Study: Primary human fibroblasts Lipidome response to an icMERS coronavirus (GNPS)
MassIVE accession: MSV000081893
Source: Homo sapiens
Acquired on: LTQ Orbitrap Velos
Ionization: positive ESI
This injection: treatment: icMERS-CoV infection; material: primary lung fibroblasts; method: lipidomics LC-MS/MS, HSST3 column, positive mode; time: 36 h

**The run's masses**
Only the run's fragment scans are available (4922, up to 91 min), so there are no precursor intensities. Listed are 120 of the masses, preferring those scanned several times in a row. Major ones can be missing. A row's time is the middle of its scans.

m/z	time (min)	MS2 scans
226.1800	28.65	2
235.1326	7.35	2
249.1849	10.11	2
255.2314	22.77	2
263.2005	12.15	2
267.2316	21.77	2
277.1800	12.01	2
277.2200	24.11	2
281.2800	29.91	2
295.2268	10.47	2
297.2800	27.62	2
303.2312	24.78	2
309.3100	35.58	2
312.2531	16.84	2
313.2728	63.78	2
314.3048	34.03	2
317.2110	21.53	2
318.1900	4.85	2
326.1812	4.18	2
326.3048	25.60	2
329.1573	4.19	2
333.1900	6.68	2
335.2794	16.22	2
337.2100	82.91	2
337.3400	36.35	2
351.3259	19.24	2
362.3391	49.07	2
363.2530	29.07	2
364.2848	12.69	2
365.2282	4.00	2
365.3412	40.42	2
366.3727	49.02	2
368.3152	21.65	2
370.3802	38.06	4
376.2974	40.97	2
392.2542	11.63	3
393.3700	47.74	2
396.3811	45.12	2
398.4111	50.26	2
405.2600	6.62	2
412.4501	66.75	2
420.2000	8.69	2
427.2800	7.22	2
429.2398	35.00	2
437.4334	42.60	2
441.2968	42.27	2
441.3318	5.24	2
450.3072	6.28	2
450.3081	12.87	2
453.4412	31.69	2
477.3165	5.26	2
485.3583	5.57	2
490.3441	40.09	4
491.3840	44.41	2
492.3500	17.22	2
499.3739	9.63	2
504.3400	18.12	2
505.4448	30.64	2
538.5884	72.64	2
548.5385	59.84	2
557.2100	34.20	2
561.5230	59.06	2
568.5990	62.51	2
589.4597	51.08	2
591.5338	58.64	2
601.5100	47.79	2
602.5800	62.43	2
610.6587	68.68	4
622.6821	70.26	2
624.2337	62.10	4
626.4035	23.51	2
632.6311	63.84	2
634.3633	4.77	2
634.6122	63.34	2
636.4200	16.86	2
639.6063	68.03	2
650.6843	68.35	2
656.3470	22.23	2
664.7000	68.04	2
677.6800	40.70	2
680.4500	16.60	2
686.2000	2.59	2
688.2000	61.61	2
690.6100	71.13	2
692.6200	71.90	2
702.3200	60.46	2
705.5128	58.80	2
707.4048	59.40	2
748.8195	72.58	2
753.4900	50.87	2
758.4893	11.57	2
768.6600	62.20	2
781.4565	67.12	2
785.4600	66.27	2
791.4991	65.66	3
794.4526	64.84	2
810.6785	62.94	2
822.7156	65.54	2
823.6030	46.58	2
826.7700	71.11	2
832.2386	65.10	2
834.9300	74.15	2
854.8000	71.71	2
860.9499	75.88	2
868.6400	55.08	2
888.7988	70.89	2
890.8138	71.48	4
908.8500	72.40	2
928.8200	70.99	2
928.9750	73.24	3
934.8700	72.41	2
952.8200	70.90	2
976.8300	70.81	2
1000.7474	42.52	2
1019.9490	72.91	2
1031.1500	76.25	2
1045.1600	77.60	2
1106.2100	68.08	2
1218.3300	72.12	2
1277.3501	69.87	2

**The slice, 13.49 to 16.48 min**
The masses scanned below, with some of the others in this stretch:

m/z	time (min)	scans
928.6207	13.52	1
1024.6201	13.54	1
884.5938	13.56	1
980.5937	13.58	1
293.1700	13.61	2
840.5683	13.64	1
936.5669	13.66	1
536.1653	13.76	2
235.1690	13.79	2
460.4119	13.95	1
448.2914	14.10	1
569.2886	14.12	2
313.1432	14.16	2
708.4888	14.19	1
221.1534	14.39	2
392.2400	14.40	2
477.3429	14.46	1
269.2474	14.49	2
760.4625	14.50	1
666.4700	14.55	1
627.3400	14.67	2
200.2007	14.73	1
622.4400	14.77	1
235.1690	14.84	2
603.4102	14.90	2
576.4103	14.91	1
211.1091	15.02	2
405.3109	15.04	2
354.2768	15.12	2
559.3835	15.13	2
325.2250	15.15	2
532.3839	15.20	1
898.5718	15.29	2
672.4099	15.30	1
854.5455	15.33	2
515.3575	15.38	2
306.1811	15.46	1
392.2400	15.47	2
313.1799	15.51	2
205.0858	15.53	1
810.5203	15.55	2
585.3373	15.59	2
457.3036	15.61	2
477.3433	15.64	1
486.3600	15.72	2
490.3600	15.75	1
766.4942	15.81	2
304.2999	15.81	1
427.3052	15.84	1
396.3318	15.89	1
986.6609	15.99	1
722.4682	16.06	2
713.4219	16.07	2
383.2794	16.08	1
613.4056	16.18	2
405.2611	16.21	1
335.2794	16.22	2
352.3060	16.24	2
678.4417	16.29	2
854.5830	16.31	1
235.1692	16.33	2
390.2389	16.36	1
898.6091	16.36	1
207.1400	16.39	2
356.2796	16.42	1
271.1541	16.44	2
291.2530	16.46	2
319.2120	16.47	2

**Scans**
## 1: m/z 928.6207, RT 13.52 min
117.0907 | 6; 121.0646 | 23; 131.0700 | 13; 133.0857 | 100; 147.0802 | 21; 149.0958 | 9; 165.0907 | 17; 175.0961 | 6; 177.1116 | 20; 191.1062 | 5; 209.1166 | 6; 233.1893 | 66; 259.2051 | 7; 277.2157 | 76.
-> C46H90NO17+; most likely C46H86O17 as [M+NH4]+. No structure assigned.
Ranked candidates for C46H86O17 [M+NH4]+:
CC(C)(C)CC(C)(C)c1ccc(OCCOCCOCCOCCOCCOCCOCCOCCOCCOCCOCCOCCOCCOCCOCCOCCO)cc1 (27%)
CCCCCCCCc1ccc(OCCOCCOCCOCCOCCOCCOCCOCCOCCOCCOCCOCCOCCOCCOCCOCCO)cc1 (13%)
something else (60%)
Fragment ions:
117.0907: C6H13O2+
121.0646: C8H9O+
131.0700: C6H11O3+
133.0857: C6H13O3+
147.0802: C10H11O+
149.0958: C10H13O+
165.0907: C10H13O2+
175.0961: C8H15O4+
177.1116: C8H17O4+
191.1062: C12H15O2+
209.1166: C12H17O3+
233.1893: C16H25O+
259.2051: C18H27O+
277.2157: C18H29O2+

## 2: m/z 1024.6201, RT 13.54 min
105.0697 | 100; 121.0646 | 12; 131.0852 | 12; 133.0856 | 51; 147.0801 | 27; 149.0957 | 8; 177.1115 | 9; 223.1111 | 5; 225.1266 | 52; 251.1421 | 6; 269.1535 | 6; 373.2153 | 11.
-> Fragments with one fitting formula: 131.0852 C10H11+, 105.0697 C8H9+. Formula: undetermined. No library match.

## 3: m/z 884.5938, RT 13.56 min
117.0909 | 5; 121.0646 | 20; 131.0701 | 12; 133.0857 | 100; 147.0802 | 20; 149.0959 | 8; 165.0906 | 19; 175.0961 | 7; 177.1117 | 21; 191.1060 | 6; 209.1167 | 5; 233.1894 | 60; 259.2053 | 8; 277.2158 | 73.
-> C44H86NO16+; most likely C44H82O16 as [M+NH4]+. No structure assigned.
Ranked candidates for C44H82O16 [M+NH4]+:
CC(C)(C)CC(C)(C)c1ccc(OCCOCCOCCOCCOCCOCCOCCOCCOCCOCCOCCOCCOCCOCCOCCO)cc1 (24%)
CCCCCCCCc1ccc(OCCOCCOCCOCCOCCOCCOCCOCCOCCOCCOCCOCCOCCOCCOCCO)cc1 (12%)
something else (64%)
Fragment ions:
117.0909: C6H13O2+
121.0646: C8H9O+
131.0701: C6H11O3+
133.0857: C6H13O3+
147.0802: C10H11O+
149.0959: C10H13O+
165.0906: C10H13O2+
175.0961: C8H15O4+
177.1117: C8H17O4+
191.1060: C12H15O2+
209.1167: C12H17O3+
233.1894: C16H25O+
259.2053: C18H27O+
277.2158: C18H29O2+

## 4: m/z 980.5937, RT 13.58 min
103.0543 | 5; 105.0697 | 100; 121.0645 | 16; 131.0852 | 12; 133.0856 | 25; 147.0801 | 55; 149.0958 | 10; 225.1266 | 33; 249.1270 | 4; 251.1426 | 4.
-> Fragments with one fitting formula: 131.0852 C10H11+, 105.0697 C8H9+. Formula: undetermined. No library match.

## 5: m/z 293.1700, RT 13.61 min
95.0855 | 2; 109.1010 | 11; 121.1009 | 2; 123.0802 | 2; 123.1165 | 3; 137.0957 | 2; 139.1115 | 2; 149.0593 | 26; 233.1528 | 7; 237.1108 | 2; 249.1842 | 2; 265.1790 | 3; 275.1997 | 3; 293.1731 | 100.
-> Fragments with one fitting formula: 123.1165 C9H15+, 121.1009 C9H13+, 109.1010 C8H13+, 95.0855 C7H11+. Formula: undetermined. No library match.

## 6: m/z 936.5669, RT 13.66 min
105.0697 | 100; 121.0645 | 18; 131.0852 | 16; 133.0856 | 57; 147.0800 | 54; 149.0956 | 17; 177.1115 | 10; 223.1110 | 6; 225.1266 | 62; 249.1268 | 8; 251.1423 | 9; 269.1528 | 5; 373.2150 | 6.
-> Fragments with one fitting formula: 131.0852 C10H11+, 105.0697 C8H9+. Formula: undetermined. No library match.

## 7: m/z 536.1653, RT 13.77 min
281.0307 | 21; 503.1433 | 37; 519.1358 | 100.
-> Reads as siloxane background ion. This scan alone may not settle the call.

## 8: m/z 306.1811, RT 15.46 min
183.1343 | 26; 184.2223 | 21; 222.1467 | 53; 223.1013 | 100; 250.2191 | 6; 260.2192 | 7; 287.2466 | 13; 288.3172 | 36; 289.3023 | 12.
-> Tentative composition C16H24N3O3+. This scan alone may not settle the call.

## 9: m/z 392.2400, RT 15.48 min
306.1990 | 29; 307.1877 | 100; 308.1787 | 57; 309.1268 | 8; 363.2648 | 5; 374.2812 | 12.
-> Candidate ion formulas, none certain: C22H34NO5+, score 0.08. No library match.

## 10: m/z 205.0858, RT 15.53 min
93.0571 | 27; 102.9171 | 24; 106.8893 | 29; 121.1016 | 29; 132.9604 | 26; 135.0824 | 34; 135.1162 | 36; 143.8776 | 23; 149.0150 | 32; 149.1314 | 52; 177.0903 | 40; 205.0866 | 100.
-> The ion is C12H13O3+. This scan alone may not settle the call.

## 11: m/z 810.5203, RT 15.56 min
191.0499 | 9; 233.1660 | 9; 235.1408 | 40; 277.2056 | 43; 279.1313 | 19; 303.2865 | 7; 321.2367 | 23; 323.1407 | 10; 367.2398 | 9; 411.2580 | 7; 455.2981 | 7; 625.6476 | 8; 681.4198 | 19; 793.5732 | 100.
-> The ion is C40H76NO15+. This scan alone may not settle the call. Much of the strong signal is not assigned to this ion.

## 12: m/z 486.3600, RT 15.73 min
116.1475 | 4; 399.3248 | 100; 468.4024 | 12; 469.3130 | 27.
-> Candidate ion formulas, none certain: C27H52NO4S+, score 0.08. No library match.

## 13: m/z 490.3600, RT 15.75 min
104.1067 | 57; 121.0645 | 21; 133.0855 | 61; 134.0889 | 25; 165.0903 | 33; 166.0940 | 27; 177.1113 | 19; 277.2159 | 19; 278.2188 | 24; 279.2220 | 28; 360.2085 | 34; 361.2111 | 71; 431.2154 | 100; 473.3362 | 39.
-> Neutral losses: NH3 to 473.3362. Fragments with one fitting formula: 104.1067 C5H14NO+. Commonly read as 104.1067 (choline), though other structures fit. Formula: undetermined. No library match.

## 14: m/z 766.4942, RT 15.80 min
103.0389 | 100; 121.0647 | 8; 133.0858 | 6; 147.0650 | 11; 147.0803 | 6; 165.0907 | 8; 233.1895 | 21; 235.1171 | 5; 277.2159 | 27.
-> Tentatively CCCCCCCCc1ccc(OCCOCCOCCOCCOCCOCCOCCOCCOCCOCCOCCOCC(=O)O)cc1 or a related isomer (C38H68O14, [M+NH4]+).
Ranked candidates for C38H68O14 [M+NH4]+:
CCCCCCCCc1ccc(OCCOCCOCCOCCOCCOCCOCCOCCOCCOCCOCCOCC(=O)O)cc1 (20%)
CC(C)(C)CC(C)(C)c1ccc(OCCOCCOCCOCCOCCOCCOCCOCCOCCOCCOCCOCC(=O)O)cc1 (in silico) (13%)
something else (67%)
Fragment ions:
103.0389: C4H7O3+
121.0647: C8H9O+
133.0858: C6H13O3+
147.0650: C6H11O4+
147.0803: C10H11O+
165.0907: C10H13O2+
233.1895: C16H25O+
235.1171: C10H19O6+
277.2159: C18H29O2+

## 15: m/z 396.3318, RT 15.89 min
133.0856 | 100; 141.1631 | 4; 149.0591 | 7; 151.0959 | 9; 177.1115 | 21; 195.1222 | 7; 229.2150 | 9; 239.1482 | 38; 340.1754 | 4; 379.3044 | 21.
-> Tentatively 2-[2-[2-[2-(2-decoxyethoxy)ethoxy]ethoxy]ethoxy]ethanol, CCCCCCCCCCOCCOCCOCCOCCOCCO or a related isomer (C20H42O6, [M+NH4]+). Class: Organooxygen compounds.
Ranked candidates for C20H42O6 [M+NH4]+:
2-[2-[2-[2-(2-decoxyethoxy)ethoxy]ethoxy]ethoxy]ethanol, CCCCCCCCCCOCCOCCOCCOCCOCCO (28%)
CCCCCC(C)CCCOCCOCCOCCOCCOCCO (5%)
CCCCCCC(C)CCOCCOCCOCCOCCOCCO (5%)
CC(C)CCCCCCCOCCOCCOCCOCCOCCO (4%)
CCCCCCCC(C)COCCOCCOCCOCCOCCO (3%)
something else (55%)
Fragment ions:
133.0856: C6H13O3+
141.1631: C10H21+
151.0959: C6H15O4+
177.1115: C8H17O4+
195.1222: C8H19O5+
239.1482: C10H23O6+
379.3044: C20H43O6+

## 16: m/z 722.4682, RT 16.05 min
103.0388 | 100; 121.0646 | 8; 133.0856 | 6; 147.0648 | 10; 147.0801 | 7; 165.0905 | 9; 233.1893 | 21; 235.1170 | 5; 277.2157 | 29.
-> Tentatively CCCCCCCCc1ccc(OCCOCCOCCOCCOCCOCCOCCOCCOCCOCCOCC(=O)O)cc1 or a related isomer (C36H64O13, [M+NH4]+).
Fragment ions:
103.0388: C4H7O3+
121.0646: C8H9O+
133.0856: C6H13O3+
147.0648: C6H11O4+
147.0801: C10H11O+
165.0905: C10H13O2+
233.1893: C16H25O+
235.1170: C10H19O6+
277.2157: C18H29O2+

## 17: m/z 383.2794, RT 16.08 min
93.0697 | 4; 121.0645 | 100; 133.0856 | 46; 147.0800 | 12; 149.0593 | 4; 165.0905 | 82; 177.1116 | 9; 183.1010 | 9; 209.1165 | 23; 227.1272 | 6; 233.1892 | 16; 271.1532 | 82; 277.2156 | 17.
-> Tentatively Triton X-45(n=4), CC(C)(C)CC(C)(C)c1ccc(OCCOCCOCCOCCO)cc1 or a related isomer (C22H38O5, [M+H]+).
Ranked candidates for C22H38O5 [M+H]+:
Triton X-45(n=4), CC(C)(C)CC(C)(C)c1ccc(OCCOCCOCCOCCO)cc1 (44%)
something else (56%)
Fragment ions:
93.0697: C7H9+
121.0645: C8H9O+
147.0800: C10H11O+
149.0593: C9H9O2+
165.0905: C10H13O2+
183.1010: C10H15O3+
209.1165: C12H17O3+
227.1272: C12H19O4+
233.1892: C16H25O+
271.1532: C14H23O5+
277.2156: C18H29O2+

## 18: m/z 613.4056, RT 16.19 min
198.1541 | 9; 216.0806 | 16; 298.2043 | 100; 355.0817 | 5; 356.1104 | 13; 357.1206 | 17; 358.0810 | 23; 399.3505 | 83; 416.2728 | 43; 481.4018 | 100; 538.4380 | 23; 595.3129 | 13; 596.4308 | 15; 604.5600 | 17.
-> C32H57N2O9+; most likely C32H56N2O9 as [M+H]+. No structure assigned. This scan alone may not settle the call.
Fragment ions:
216.0806: C16H10N+
481.4018: C28H53N2O4+

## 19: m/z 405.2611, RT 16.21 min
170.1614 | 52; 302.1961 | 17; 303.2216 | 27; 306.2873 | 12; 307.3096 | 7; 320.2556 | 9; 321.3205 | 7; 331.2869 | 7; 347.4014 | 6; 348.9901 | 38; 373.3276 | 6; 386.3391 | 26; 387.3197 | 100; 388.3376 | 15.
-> The ion is C22H38NaO5+. Another ion of the same compound would help confirm this.

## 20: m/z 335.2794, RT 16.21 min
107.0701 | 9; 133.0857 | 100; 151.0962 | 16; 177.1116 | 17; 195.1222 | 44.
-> Tentatively 2-[2-[2-(2-decoxyethoxy)ethoxy]ethoxy]ethanol, CCCCCCCCCCOCCOCCOCCOCCO or a related isomer (C18H38O5, [M+H]+). Class: Organooxygen compounds.
Ranked candidates for C18H38O5 [M+H]+:
2-[2-[2-(2-decoxyethoxy)ethoxy]ethoxy]ethanol, CCCCCCCCCCOCCOCCOCCOCCO (37%)
2-[2-[2-[2-(8-methylnonoxy)ethoxy]ethoxy]ethoxy]ethanol, CC(C)CCCCCCCOCCOCCOCCOCCO (5%)
something else (58%)
Fragment ions:
107.0701: C4H11O3+
151.0962: C6H15O4+
195.1222: C8H19O5+

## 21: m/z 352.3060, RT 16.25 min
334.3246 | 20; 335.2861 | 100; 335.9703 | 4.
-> Tentative composition C18H42NO5+. Another ion of the same compound would help confirm this. Much of the strong signal is not assigned to this ion.

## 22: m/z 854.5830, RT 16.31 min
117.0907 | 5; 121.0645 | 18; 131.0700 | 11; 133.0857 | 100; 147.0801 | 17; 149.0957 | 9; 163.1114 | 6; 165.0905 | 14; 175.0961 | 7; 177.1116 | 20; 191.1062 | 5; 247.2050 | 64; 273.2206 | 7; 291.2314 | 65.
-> Tentatively CCCCCCCCCc1ccc(OCCOCCOCCOCCOCCOCCOCCOCCOCCOCCOCCOCCOCCOCCO)cc1 or a related isomer (C43H80O15, [M+NH4]+). Class: Phenol ethers.
Ranked candidates for C43H80O15 [M+NH4]+:
CCCCCCCCCc1ccc(OCCOCCOCCOCCOCCOCCOCCOCCOCCOCCOCCOCCOCCOCCO)cc1 (12%)
CCC(C)CCC(CC)c1ccc(OCCOCCOCCOCCOCCOCCOCCOCCOCCOCCOCCOCCOCCOCCO)cc1 (4%)
CCCCCCC(C)(C)c1ccc(OCCOCCOCCOCCOCCOCCOCCOCCOCCOCCOCCOCCOCCOCCO)cc1 (3%)
something else (81%)
Fragment ions:
117.0907: C6H13O2+
121.0645: C8H9O+
131.0700: C6H11O3+
133.0857: C6H13O3+
147.0801: C10H11O+
149.0957: C10H13O+
163.1114: C11H15O+
165.0905: C10H13O2+
175.0961: C8H15O4+
177.1116: C8H17O4+
191.1062: C12H15O2+
247.2050: C17H27O+
273.2206: C19H29O+
291.2314: C19H31O2+

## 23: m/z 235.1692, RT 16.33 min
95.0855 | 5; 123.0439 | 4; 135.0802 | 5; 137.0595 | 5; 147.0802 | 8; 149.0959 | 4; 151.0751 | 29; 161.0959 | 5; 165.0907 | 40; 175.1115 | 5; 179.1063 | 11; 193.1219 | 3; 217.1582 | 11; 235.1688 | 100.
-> C15H23O2+; most likely C15H22O2 as [M+H]+. No structure assigned. Class: Organooxygen compounds.
Fragment ions:
95.0855: C7H11+
123.0439: C7H7O2+
135.0802: C9H11O+
137.0595: C8H9O2+
147.0802: C10H11O+
149.0959: C10H13O+
151.0751: C9H11O2+
161.0959: C11H13O+
165.0907: C10H13O2+
175.1115: C12H15O+
179.1063: C11H15O2+
193.1219: C12H17O2+
217.1582: C15H21O+
235.1688: precursor

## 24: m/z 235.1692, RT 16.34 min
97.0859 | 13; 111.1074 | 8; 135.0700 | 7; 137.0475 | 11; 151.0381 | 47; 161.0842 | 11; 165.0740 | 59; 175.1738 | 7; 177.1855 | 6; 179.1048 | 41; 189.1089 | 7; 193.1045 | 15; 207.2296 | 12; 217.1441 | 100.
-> The ion is C15H23O2+. This scan alone may not settle the call. Much of the strong signal is not assigned to this ion.

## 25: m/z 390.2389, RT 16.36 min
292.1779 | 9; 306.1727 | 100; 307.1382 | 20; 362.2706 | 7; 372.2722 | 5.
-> Tentative composition C21H32N3O4+. This scan alone may not settle the call.

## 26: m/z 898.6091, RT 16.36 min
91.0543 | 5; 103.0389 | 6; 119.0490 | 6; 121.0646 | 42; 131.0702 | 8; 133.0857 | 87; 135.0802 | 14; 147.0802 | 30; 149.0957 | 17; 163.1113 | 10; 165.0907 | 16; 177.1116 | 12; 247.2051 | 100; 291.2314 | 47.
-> Tentatively CCCCCCCCCc1ccc(OCCOCCOCCOCCOCCOCCOCCOCCOCCOCCOCCOCCOCCOCCOCCO)cc1 or a related isomer (C45H84O16, [M+NH4]+).
Ranked candidates for C45H84O16 [M+NH4]+:
CCCCCCCCCc1ccc(OCCOCCOCCOCCOCCOCCOCCOCCOCCOCCOCCOCCOCCOCCOCCO)cc1 (13%)
CCCCCC(C)(CC)c1ccc(OCCOCCOCCOCCOCCOCCOCCOCCOCCOCCOCCOCCOCCOCCOCCO)cc1 (4%)
something else (83%)
Fragment ions:
91.0543: C7H7+
103.0389: C4H7O3+
119.0490: C8H7O+
121.0646: C8H9O+
131.0702: C6H11O3+
133.0857: C6H13O3+
135.0802: C9H11O+
147.0802: C10H11O+
149.0957: C10H13O+
163.1113: C11H15O+
165.0907: C10H13O2+
177.1116: C8H17O4+
247.2051: C17H27O+
291.2314: C19H31O2+

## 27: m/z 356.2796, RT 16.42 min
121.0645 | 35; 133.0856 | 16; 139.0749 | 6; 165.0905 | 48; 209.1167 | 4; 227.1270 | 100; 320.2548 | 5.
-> Tentatively CC(C)(C)CC(C)(C)c1ccc(OCCOCCOCCO)cc1 or a related isomer (C20H34O4, [M+NH4]+). Class: Benzene and substituted derivatives.
Ranked candidates for C20H34O4 [M+NH4]+:
CC(C)(C)CC(C)(C)c1ccc(OCCOCCOCCO)cc1 (38%)
CCCCCC(C)(C)c1ccc(OCCOCCOCCO)cc1 (6%)
something else (56%)
Fragment ions:
121.0645: C8H9O+
139.0749: C8H11O2+
165.0905: C10H13O2+
227.1270: C12H19O4+

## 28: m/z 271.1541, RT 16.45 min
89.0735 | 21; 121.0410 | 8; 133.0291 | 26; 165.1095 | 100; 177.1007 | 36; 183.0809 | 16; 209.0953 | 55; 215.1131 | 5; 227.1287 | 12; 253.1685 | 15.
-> The ion is C14H23O5+. This scan alone may not settle the call. Much of the strong signal is not assigned to this ion.

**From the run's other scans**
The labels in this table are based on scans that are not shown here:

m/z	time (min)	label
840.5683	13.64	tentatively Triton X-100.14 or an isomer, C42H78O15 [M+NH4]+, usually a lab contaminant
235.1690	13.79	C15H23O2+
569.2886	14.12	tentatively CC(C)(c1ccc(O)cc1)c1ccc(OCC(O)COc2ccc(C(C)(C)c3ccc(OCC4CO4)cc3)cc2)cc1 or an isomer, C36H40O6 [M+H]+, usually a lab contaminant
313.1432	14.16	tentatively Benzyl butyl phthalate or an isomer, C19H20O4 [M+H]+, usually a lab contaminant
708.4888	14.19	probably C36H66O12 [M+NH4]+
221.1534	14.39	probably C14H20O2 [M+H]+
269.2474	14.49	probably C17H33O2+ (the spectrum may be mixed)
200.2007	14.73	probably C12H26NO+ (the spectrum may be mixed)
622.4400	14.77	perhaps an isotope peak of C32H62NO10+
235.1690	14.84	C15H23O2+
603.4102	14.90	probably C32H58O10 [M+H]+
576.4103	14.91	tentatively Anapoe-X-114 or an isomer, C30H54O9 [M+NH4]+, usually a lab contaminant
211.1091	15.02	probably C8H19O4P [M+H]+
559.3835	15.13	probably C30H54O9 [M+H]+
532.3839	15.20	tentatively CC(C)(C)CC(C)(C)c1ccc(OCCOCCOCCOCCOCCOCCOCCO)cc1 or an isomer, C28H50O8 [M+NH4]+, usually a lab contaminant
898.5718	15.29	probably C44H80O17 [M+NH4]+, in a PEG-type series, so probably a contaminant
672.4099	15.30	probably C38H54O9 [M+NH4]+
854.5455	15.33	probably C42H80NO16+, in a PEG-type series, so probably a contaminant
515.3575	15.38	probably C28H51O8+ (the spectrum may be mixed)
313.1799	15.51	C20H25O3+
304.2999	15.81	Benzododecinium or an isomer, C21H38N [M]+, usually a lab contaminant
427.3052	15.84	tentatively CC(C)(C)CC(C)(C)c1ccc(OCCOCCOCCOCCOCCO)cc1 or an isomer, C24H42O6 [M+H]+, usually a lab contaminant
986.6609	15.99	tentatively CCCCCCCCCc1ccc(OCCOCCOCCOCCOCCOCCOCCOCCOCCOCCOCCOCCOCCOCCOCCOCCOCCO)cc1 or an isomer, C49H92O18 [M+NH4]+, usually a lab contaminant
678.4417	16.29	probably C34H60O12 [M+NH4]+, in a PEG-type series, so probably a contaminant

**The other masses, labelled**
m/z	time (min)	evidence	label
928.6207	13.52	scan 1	probably C46H86O17 [M+NH4]+
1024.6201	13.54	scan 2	unknown
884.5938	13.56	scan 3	probably C44H82O16 [M+NH4]+
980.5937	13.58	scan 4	unknown
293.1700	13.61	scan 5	unknown
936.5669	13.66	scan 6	unknown
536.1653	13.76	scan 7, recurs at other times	probably a siloxane background ion (perhaps background, or a peak's tail)
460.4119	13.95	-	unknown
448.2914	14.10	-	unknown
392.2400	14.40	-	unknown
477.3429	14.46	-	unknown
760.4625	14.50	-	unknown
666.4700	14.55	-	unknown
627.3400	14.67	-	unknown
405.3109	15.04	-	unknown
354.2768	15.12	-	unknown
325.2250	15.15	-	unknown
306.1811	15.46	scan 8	tentatively C16H24N3O3+
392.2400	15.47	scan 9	unknown
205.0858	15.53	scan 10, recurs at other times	probably C12H13O3+ (perhaps background, or a peak's tail)
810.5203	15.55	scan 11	probably C40H76NO15+ (the spectrum may be mixed), in a PEG-type series, so probably a contaminant
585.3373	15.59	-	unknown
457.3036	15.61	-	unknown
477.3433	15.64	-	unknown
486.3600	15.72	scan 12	unknown
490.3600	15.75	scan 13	unknown
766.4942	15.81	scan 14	tentatively CCCCCCCCc1ccc(OCCOCCOCCOCCOCCOCCOCCOCCOCCOCCOCCOCC(=O)O)cc1 or an isomer, C38H68O14 [M+NH4]+, usually a lab contaminant
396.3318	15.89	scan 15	tentatively 2-[2-[2-[2-(2-decoxyethoxy)ethoxy]ethoxy]ethoxy]ethanol or an isomer, C20H42O6 [M+NH4]+, usually a lab contaminant
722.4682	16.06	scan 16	tentatively CCCCCCCCc1ccc(OCCOCCOCCOCCOCCOCCOCCOCCOCCOCCOCC(=O)O)cc1 or an isomer, C36H64O13 [M+NH4]+, usually a lab contaminant
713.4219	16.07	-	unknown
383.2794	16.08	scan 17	tentatively Triton X-45(n=4) or an isomer, C22H38O5 [M+H]+, usually a lab contaminant
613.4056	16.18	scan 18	probably C32H56N2O9 [M+H]+
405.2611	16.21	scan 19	probably C22H38NaO5+
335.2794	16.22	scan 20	tentatively 2-[2-[2-(2-decoxyethoxy)ethoxy]ethoxy]ethanol or an isomer, C18H38O5 [M+H]+, usually a lab contaminant
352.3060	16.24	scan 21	tentatively C18H42NO5+ (the spectrum may be mixed)
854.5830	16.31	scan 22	tentatively CCCCCCCCCc1ccc(OCCOCCOCCOCCOCCOCCOCCOCCOCCOCCOCCOCCOCCOCCO)cc1 or an isomer, C43H80O15 [M+NH4]+, usually a lab contaminant
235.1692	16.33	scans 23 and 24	probably C15H22O2 [M+H]+
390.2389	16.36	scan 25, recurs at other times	tentatively C21H32N3O4+ (perhaps background, or a peak's tail)
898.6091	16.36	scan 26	tentatively CCCCCCCCCc1ccc(OCCOCCOCCOCCOCCOCCOCCOCCOCCOCCOCCOCCOCCOCCOCCO)cc1 or an isomer, C45H84O16 [M+NH4]+, usually a lab contaminant
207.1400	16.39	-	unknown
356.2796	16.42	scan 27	tentatively CC(C)(C)CC(C)(C)c1ccc(OCCOCCOCCO)cc1 or an isomer, C20H34O4 [M+NH4]+, usually a lab contaminant
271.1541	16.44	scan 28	probably C14H23O5+ (the spectrum may be mixed)
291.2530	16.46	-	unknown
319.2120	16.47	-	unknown